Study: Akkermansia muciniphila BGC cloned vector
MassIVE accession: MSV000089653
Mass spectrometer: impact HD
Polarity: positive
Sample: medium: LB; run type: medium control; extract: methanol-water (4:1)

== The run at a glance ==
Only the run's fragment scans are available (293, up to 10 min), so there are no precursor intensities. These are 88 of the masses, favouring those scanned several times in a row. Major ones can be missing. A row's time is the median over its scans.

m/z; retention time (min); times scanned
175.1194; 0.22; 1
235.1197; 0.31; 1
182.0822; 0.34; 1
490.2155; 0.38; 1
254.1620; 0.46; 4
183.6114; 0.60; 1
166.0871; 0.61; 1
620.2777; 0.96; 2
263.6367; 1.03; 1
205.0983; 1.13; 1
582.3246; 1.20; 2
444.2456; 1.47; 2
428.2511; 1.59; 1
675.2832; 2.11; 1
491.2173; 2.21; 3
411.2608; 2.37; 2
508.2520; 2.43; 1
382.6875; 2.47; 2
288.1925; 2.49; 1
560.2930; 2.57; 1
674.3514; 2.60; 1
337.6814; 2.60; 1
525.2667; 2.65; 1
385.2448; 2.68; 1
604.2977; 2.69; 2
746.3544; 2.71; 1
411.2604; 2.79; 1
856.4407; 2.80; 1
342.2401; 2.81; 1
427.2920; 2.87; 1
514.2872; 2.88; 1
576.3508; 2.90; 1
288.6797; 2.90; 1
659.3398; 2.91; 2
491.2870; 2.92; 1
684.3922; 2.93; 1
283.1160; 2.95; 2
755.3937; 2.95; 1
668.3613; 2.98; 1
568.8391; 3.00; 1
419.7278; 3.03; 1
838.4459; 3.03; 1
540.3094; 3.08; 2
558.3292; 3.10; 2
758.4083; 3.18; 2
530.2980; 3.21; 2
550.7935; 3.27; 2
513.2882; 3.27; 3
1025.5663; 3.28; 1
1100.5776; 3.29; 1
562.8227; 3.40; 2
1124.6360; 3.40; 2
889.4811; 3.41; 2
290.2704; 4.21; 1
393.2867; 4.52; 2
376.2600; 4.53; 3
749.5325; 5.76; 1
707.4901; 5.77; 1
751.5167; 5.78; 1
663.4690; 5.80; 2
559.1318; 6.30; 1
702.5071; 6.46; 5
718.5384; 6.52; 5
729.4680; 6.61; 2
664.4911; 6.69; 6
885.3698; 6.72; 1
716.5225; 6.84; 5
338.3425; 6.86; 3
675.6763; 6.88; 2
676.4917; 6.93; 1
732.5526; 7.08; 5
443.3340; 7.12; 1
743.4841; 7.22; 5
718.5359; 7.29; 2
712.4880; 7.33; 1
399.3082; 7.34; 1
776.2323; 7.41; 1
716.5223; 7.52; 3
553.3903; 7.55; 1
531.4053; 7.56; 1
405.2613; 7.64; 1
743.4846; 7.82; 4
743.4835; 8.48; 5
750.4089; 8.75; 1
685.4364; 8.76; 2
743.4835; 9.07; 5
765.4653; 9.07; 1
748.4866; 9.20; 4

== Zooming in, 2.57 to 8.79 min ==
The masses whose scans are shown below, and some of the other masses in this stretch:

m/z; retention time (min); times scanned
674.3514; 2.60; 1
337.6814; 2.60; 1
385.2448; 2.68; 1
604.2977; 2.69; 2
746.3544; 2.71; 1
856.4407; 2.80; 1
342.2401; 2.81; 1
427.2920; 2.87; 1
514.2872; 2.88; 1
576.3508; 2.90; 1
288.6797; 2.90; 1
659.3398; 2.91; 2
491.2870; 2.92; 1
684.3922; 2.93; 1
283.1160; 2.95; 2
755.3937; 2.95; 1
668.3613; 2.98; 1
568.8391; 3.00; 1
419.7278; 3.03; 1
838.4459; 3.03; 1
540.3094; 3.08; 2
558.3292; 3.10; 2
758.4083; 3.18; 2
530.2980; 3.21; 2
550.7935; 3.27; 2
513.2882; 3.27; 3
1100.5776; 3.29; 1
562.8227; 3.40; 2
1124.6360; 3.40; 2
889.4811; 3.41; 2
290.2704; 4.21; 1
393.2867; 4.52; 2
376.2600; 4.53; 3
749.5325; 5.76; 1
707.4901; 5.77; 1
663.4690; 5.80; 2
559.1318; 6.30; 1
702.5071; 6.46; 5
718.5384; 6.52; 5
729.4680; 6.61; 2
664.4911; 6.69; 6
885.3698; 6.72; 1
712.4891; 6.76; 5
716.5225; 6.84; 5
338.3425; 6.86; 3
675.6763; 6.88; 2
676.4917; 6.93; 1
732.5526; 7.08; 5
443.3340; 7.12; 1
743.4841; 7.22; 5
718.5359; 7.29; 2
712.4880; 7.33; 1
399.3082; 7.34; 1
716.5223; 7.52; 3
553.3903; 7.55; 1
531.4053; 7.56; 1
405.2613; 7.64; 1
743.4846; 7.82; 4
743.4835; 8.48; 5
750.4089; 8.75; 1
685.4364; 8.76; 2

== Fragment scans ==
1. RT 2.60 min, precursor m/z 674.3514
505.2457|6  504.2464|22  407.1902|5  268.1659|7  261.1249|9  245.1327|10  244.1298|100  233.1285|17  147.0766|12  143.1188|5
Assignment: [M+H]+ of C32H47N7O9; a weak lead is CC(N)C(=O)NC(C(=O)N1CCCC1C(=O)NC(Cc1ccc(O)cc1)C(=O)N1CCCC1C(=O)NC(CCC(N)=O)C(=O)O)C(C)C or something close to it. Estimated probability 0.51.
Peak formulas, by exact mass: 143.1188 C7H15N2O+; 147.0766 C5H11N2O3+; 233.1285 C13H17N2O2+; 244.1298 C10H18N3O4+; 261.1249 C14H17N2O3+; 268.1659 C13H22N3O3+; 407.1902 C14H27N6O8+; 504.2464 C24H34N5O7+; 505.2457 C27H37O9+

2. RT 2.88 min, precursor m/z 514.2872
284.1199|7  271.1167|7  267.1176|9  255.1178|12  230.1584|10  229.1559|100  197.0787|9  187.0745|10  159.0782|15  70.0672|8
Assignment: Ion C23H40N5O8+, likely [M+H]+ of C23H39N5O8; structure open. Estimated probability 0.76.
Peak formulas, by exact mass: 229.1559 C11H21N2O3+; 255.1178 C20H15+; 284.1199 C7H18N5O7+

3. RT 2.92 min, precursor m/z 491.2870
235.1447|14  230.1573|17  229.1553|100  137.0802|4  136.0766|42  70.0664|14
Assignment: The ion is C25H39N4O6+. Estimated probability 1.00. Class: Carboxylic acids and derivatives.
Peak formulas, by exact mass: 136.0766 C8H10NO+; 229.1553 C11H21N2O3+; 235.1447 C13H19N2O2+

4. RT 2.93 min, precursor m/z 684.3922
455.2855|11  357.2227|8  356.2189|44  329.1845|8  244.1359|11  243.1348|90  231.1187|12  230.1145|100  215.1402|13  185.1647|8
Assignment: Ion C31H54N7O10+, likely [M+H]+ of C31H53N7O10; structure open. Estimated probability 0.94. Class: Carboxylic acids and derivatives.
Peak formulas, by exact mass: 185.1647 C10H21N2O+; 215.1402 C10H19N2O3+; 243.1348 C11H19N2O4+

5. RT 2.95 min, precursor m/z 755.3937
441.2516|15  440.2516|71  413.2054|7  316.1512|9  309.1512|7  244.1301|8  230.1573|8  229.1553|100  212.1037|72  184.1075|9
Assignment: Ion C33H55N8O12+, likely [M+H]+ of C33H54N8O12; structure open. Estimated probability 0.94.
Peak formulas, by exact mass: 212.1037 C9H14N3O3+; 229.1553 C11H21N2O3+; 244.1301 C10H18N3O4+

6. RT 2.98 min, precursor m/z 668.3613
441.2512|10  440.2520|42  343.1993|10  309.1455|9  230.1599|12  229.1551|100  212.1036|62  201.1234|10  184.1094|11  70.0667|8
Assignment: Ion C30H50N7O10+, likely [M+H]+ of C30H49N7O10; structure open. Estimated probability 1.00. Class: Peptidomimetics.
Peak formulas, by exact mass: 184.1094 C8H14N3O2+; 201.1234 C9H17N2O3+; 212.1036 C9H14N3O3+; 229.1551 C11H21N2O3+

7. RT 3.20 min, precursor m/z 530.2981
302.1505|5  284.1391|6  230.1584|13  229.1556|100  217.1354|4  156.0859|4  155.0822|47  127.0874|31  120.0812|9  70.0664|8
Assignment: Ion C27H40N5O6+, likely [M+H]+ of C27H39N5O6; structure open. Estimated probability 1.00. Class: Polypeptides.
Chance of each structure for C27H39N5O6 [M+H]+: CCC(C)C(NC(=O)C1CCCN1C(=O)C(Cc1ccccc1)NC(=O)C1CCCN1C(=O)CN)C(=O)O: 49%; CC(C)CC(NC(=O)C1CCCN1C(=O)C(Cc1ccccc1)NC(=O)C1CCCN1C(=O)CN)C(=O)O: 21%; none of these: 30%
Peak formulas, by exact mass: 120.0812 C8H10N+; 127.0874 C6H11N2O+; 155.0822 C7H11N2O2+; 229.1556 C11H21N2O3+; 284.1391 C16H18N3O2+; 302.1505 C16H20N3O3+

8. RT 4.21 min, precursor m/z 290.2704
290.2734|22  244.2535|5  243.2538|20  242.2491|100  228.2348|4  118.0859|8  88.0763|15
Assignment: Ion C16H36NO3+, likely [M+H]+ of C16H35NO3; structure open. Estimated probability 0.81. Class: Organonitrogen compounds.
Chance of each structure for C16H35NO3 [M+H]+: N,N-bis(2-hydroxyethyl)dodecan-1-amine oxide, CCCCCCCCCCCC[N+]([O-])(CCO)CCO: 46%; none of these: 54%
Peak formulas, by exact mass: 88.0763 C4H10NO+; 118.0859 C5H12NO2+; 242.2491 C15H32NO+ (CH4O2 lost); 290.2734 precursor

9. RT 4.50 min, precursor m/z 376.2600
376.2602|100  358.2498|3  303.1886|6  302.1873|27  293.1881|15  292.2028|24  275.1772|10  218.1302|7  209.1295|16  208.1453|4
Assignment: The ion is C21H34N3O3+. Estimated probability 0.94. Class: Benzene and substituted derivatives.
Peak formulas, by exact mass: 208.1453 C11H18N3O+; 209.1295 C11H17N2O2+; 218.1302 C12H16N3O+; 275.1772 C16H23N2O2+; 292.2028 C16H26N3O2+ (C5H8O lost); 293.1881 C16H25N2O3+ (C5H9N lost); 302.1873 C17H24N3O2+ (C4H10O lost); 358.2498 C21H32N3O2+ (H2O lost); 376.2602 precursor

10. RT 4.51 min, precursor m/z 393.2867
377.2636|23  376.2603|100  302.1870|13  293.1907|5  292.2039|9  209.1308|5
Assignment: Tentatively CC(C)(C)C(=O)Nc1cc(NC(=O)C(C)(C)C)cc(NC(=O)C(C)(C)C)c1 (C21H33N3O3, [M+NH4]+). Estimated probability 0.67. Class: Benzene and substituted derivatives.
Chance of each structure for C21H33N3O3 [M+NH4]+: CC(C)(C)C(=O)Nc1cc(NC(=O)C(C)(C)C)cc(NC(=O)C(C)(C)C)c1: 67%; N-[3,5-bis(2-methylbutanoylamino)phenyl]-2-methylbutanamide, CCC(C)C(=O)Nc1cc(NC(=O)C(C)CC)cc(NC(=O)C(C)CC)c1: 5%; none of these: 28%
Peak formulas, by exact mass: 292.2039 C16H26N3O2+; 376.2603 C21H34N3O3+ (NH3 lost)

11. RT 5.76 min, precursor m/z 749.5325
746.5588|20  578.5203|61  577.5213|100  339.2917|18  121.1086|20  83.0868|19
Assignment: Ion C40H78O10P+, likely [M+H]+ of C40H77O10P; structure open. Estimated probability 0.95. Class: Glycerophospholipids.
Peak formulas, by exact mass: 339.2917 C21H39O3+; 577.5213 C37H69O4+

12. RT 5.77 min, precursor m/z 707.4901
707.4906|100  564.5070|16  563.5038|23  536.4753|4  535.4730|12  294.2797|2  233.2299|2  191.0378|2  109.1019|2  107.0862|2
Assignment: Ranked ion formulas (unconfirmed): C36H73N2O7P2+, score 0.11. Fragments with one fitting formula: 109.1019 C8H13+, 107.0862 C8H11+.

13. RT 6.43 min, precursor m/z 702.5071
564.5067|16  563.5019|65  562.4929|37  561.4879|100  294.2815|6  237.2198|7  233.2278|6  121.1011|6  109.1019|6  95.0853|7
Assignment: Level 3: PE 33:2 | C38H72NO8P | [M+H]+.
Peak formulas, by exact mass: 95.0853 C7H11+; 109.1019 C8H13+; 121.1011 C9H13+; 233.2278 C17H29+; 294.2815 C19H36NO+; 561.4879 C36H65O4+

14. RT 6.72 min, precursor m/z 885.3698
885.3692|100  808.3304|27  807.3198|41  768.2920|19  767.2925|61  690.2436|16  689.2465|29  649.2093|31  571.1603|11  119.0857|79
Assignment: Tentatively CC(C)(c1ccccc1)c1ccc(OP2(=O)OCC3(CO2)COP(=O)(Oc2ccc(C(C)(C)c4ccccc4)cc2C(C)(C)c2ccccc2)OC3)c(C(C)(C)c2ccccc2)c1 (C53H58O8P2, [M+H]+). Estimated probability 0.55.
Chance of each structure for C53H58O8P2 [M+H]+: CC(C)(c1ccccc1)c1ccc(OP2(=O)OCC3(CO2)COP(=O)(Oc2ccc(C(C)(C)c4ccccc4)cc2C(C)(C)c2ccccc2)OC3)c(C(C)(C)c2ccccc2)c1: 55%; none of these: 45%
Peak formulas, by exact mass: 119.0857 C9H11+; 571.1603 C36H29O3P2+; 649.2093 C42H35O3P2+; 768.2920 C51H46O3P2+•; 807.3198 C47H53O8P2+ (C6H6 lost); 808.3304 C47H54O8P2+•; 885.3692 precursor

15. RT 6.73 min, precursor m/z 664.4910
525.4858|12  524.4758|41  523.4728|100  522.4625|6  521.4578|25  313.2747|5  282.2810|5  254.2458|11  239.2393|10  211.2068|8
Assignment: PE 30:0, C35H70NO8P, [M+H]+; phosphatidylethanolamine by its class-specific fragments.
Peak formulas, by exact mass: 211.2068 C14H27O+; 282.2810 C18H36NO+; 313.2747 C19H37O3+; 521.4578 C33H61O4+; 523.4728 C33H63O4+

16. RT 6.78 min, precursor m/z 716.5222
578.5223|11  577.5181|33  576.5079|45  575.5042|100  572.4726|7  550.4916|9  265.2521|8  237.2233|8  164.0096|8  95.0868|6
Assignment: Fragments are those of a phosphatidylethanolamine. Mass fits PE 34:2, C39H74NO8P, as [M+H]+.
Peak formulas, by exact mass: 95.0868 C7H11+; 237.2233 C16H29O+; 575.5042 C37H67O4+

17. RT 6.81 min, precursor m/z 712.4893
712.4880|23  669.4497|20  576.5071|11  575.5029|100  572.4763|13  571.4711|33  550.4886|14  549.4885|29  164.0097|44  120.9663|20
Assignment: Ion C37H72NNaO8P+, likely [M+Na]+ of C37H72NO8P; structure open. Estimated probability 0.93. Class: Glycerophospholipids.
Peak formulas, by exact mass: 164.0097 C2H8NNaO4P+; 571.4711 C35H64NaO4+; 575.5029 C35H68NaO4+; 669.4497 C35H67NaO8P+ (C2H5N lost); 712.4880 precursor

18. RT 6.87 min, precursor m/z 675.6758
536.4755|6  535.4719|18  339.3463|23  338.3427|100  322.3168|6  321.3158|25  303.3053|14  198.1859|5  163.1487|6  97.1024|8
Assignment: The ion is C44H87N2O2+. Estimated probability 0.99. Class: Fatty Acyls.
Peak formulas, by exact mass: 97.1024 C7H13+; 163.1487 C12H19+; 198.1859 C12H24NO+; 303.3053 C22H39+; 321.3158 C22H41O+; 338.3427 C22H44NO+

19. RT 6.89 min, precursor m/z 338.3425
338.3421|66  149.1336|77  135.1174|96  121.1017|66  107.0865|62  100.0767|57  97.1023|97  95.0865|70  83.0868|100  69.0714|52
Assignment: The ion is C22H44NO+. Estimated probability 1.00. Class: Fatty Acyls. Possibly formed in the source.
Peak formulas, by exact mass: 95.0865 C7H11+; 97.1023 C7H13+; 100.0767 C5H10NO+; 107.0865 C8H11+; 121.1017 C9H13+; 135.1174 C10H15+; 149.1336 C11H17+; 338.3421 precursor

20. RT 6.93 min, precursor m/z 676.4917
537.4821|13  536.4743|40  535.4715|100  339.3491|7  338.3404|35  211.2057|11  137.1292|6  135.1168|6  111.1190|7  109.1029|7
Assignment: phosphatidylethanolamine; PE 31:1; C36H70NO8P; [M+H]+. Sum composition; the individual chains are not resolved.
Peak formulas, by exact mass: 135.1168 C10H15+; 211.2057 C14H27O+; 535.4715 C34H63O4+

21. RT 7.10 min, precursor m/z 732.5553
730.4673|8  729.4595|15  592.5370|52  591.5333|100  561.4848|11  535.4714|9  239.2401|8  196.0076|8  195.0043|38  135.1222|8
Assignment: PE 35:1, C40H78NO8P, [M+H]+; phosphatidylethanolamine by its class-specific fragments. Only the total of carbons and double bonds is known.
Peak formulas, by exact mass: 535.4714 C34H63O4+

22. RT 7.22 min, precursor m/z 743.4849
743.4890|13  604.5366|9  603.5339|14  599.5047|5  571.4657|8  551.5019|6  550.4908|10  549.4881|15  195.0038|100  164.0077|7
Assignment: Ion C38H73NaO10P+, likely [M+Na]+ of C38H73O10P; structure open. Estimated probability 0.98. Class: Glycerophospholipids.
Peak formulas, by exact mass: 195.0038 C3H9NaO6P+; 551.5019 C33H68NaO4+; 599.5047 C37H68NaO4+; 603.5339 C37H72NaO4+; 743.4890 precursor

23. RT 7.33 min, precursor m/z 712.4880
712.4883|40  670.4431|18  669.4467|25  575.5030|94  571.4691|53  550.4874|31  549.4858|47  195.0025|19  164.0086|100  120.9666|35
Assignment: Ion C37H72NNaO8P+, likely [M+Na]+ of C37H72NO8P; structure open. Estimated probability 0.90. Class: Glycerophospholipids.
Peak formulas, by exact mass: 164.0086 C2H8NNaO4P+; 549.4858 C33H66NaO4+; 571.4691 C35H64NaO4+; 575.5030 C35H68NaO4+; 669.4467 C35H67NaO8P+ (C2H5N lost); 670.4431 C34H66NNaO8P+ (C3H6 lost); 712.4883 precursor

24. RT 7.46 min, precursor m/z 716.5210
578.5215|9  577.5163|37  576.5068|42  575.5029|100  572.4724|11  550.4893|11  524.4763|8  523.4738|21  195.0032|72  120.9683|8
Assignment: phosphatidylethanolamine; PE 34:2; C39H74NO8P; [M+H]+.
Peak formulas, by exact mass: 120.9683 C2H2O4P+; 523.4738 C33H63O4+; 575.5029 C37H67O4+

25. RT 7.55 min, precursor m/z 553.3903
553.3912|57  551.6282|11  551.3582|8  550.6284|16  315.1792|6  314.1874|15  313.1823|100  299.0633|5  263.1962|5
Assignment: Ion formula probably C30H58NaO5S+. Estimated probability 0.71.
Chance of each structure for C30H58O5S [M+Na]+: Didodecyl 3,3'-sulphinylbispropionate, CCCCCCCCCCCCOC(=O)CC[S+]([O-])CCC(=O)OCCCCCCCCCCCC: 37%; none of these: 63%
Peak formulas, by exact mass: 313.1823 C15H30NaO3S+; 553.3912 precursor

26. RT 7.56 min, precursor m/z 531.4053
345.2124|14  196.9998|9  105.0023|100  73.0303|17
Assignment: The ion is C30H59O5S+. A better scan would help confirm this.

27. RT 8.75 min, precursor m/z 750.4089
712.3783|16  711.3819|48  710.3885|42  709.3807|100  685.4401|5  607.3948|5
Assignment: Ranked ion formulas (unconfirmed): C39H60NO13+, score 0.10.

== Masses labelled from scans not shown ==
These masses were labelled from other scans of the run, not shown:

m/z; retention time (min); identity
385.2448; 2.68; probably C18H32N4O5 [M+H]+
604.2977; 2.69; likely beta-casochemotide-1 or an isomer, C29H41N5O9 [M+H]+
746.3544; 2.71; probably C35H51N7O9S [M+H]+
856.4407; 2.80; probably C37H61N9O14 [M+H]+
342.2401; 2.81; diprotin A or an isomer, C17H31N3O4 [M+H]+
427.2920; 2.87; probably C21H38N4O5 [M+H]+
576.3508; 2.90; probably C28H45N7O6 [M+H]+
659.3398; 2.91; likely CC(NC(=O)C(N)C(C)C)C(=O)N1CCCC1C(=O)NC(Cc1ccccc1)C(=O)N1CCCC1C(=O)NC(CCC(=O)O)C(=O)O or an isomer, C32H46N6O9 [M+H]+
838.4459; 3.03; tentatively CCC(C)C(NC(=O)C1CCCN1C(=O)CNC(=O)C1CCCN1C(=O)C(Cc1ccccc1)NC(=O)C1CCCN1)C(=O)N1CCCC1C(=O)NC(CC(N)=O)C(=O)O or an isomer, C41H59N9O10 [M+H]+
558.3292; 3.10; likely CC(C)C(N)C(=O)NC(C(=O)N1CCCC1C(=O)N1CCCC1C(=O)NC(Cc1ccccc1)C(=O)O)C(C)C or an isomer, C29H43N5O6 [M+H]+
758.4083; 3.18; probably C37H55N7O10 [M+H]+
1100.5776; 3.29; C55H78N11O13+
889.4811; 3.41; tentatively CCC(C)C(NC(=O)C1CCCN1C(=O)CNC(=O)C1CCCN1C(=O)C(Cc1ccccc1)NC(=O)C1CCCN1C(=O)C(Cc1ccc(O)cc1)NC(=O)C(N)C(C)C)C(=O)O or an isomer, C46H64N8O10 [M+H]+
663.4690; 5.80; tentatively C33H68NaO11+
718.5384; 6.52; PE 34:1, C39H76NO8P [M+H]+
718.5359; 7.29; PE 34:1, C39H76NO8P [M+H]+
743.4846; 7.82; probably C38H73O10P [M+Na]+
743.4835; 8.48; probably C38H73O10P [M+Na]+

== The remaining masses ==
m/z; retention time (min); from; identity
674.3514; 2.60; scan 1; tentatively CC(N)C(=O)NC(C(=O)N1CCCC1C(=O)NC(Cc1ccc(O)cc1)C(=O)N1CCCC1C(=O)NC(CCC(N)=O)C(=O)O)C(C)C or an isomer, C32H47N7O9 [M+H]+
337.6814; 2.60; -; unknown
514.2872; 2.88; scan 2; probably C23H39N5O8 [M+H]+
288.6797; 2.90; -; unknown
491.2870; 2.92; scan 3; C25H39N4O6+
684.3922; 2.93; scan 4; probably C31H53N7O10 [M+H]+
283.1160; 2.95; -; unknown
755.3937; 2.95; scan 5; probably C33H54N8O12 [M+H]+
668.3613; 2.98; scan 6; probably C30H49N7O10 [M+H]+
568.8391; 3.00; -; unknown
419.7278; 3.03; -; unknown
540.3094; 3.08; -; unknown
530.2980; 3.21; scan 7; probably C27H39N5O6 [M+H]+
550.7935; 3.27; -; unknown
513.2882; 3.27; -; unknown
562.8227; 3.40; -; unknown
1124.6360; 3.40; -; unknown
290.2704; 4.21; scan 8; probably C16H35NO3 [M+H]+
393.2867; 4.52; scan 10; tentatively CC(C)(C)C(=O)Nc1cc(NC(=O)C(C)(C)C)cc(NC(=O)C(C)(C)C)c1, C21H33N3O3 [M+NH4]+, usually a lab contaminant
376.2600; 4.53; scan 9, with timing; probably [M+H]+ of the molecule that gives 393.2867 (C21H33N3O3), usually a lab contaminant
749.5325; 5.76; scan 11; probably C40H77O10P [M+H]+
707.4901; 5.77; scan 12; unknown
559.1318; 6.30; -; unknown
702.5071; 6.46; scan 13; PE 33:2, C38H72NO8P [M+H]+
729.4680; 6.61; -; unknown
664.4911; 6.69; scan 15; PE 30:0, C35H70NO8P [M+H]+
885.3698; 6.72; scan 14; tentatively CC(C)(c1ccccc1)c1ccc(OP2(=O)OCC3(CO2)COP(=O)(Oc2ccc(C(C)(C)c4ccccc4)cc2C(C)(C)c2ccccc2)OC3)c(C(C)(C)c2ccccc2)c1, C53H58O8P2 [M+H]+, usually a lab contaminant
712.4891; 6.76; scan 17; probably C37H72NO8P [M+Na]+
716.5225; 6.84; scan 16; PE 34:2, C39H74NO8P [M+H]+
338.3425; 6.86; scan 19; C22H44NO+
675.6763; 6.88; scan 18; C44H87N2O2+
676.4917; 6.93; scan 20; PE 31:1, C36H70NO8P [M+H]+
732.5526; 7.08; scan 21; PE 35:1, C40H78NO8P [M+H]+
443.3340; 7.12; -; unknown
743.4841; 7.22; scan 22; probably C38H73O10P [M+Na]+
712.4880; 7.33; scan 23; probably C37H72NO8P [M+Na]+
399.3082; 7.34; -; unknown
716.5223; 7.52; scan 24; PE 34:2, C39H74NO8P [M+H]+
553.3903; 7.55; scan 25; tentatively C30H58NaO5S+
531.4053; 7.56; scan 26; probably C30H59O5S+
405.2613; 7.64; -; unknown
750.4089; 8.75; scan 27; unknown
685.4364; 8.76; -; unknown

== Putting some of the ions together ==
- At 4.52 min, 2 masses probably come from one molecule, tentatively CC(C)(C)C(=O)Nc1cc(NC(=O)C(C)(C)C)cc(NC(=O)C(C)(C)C)c1 (C21H33N3O3), usually a lab contaminant: 393.2867 [M+NH4]+ and 376.2600 [M+H]+.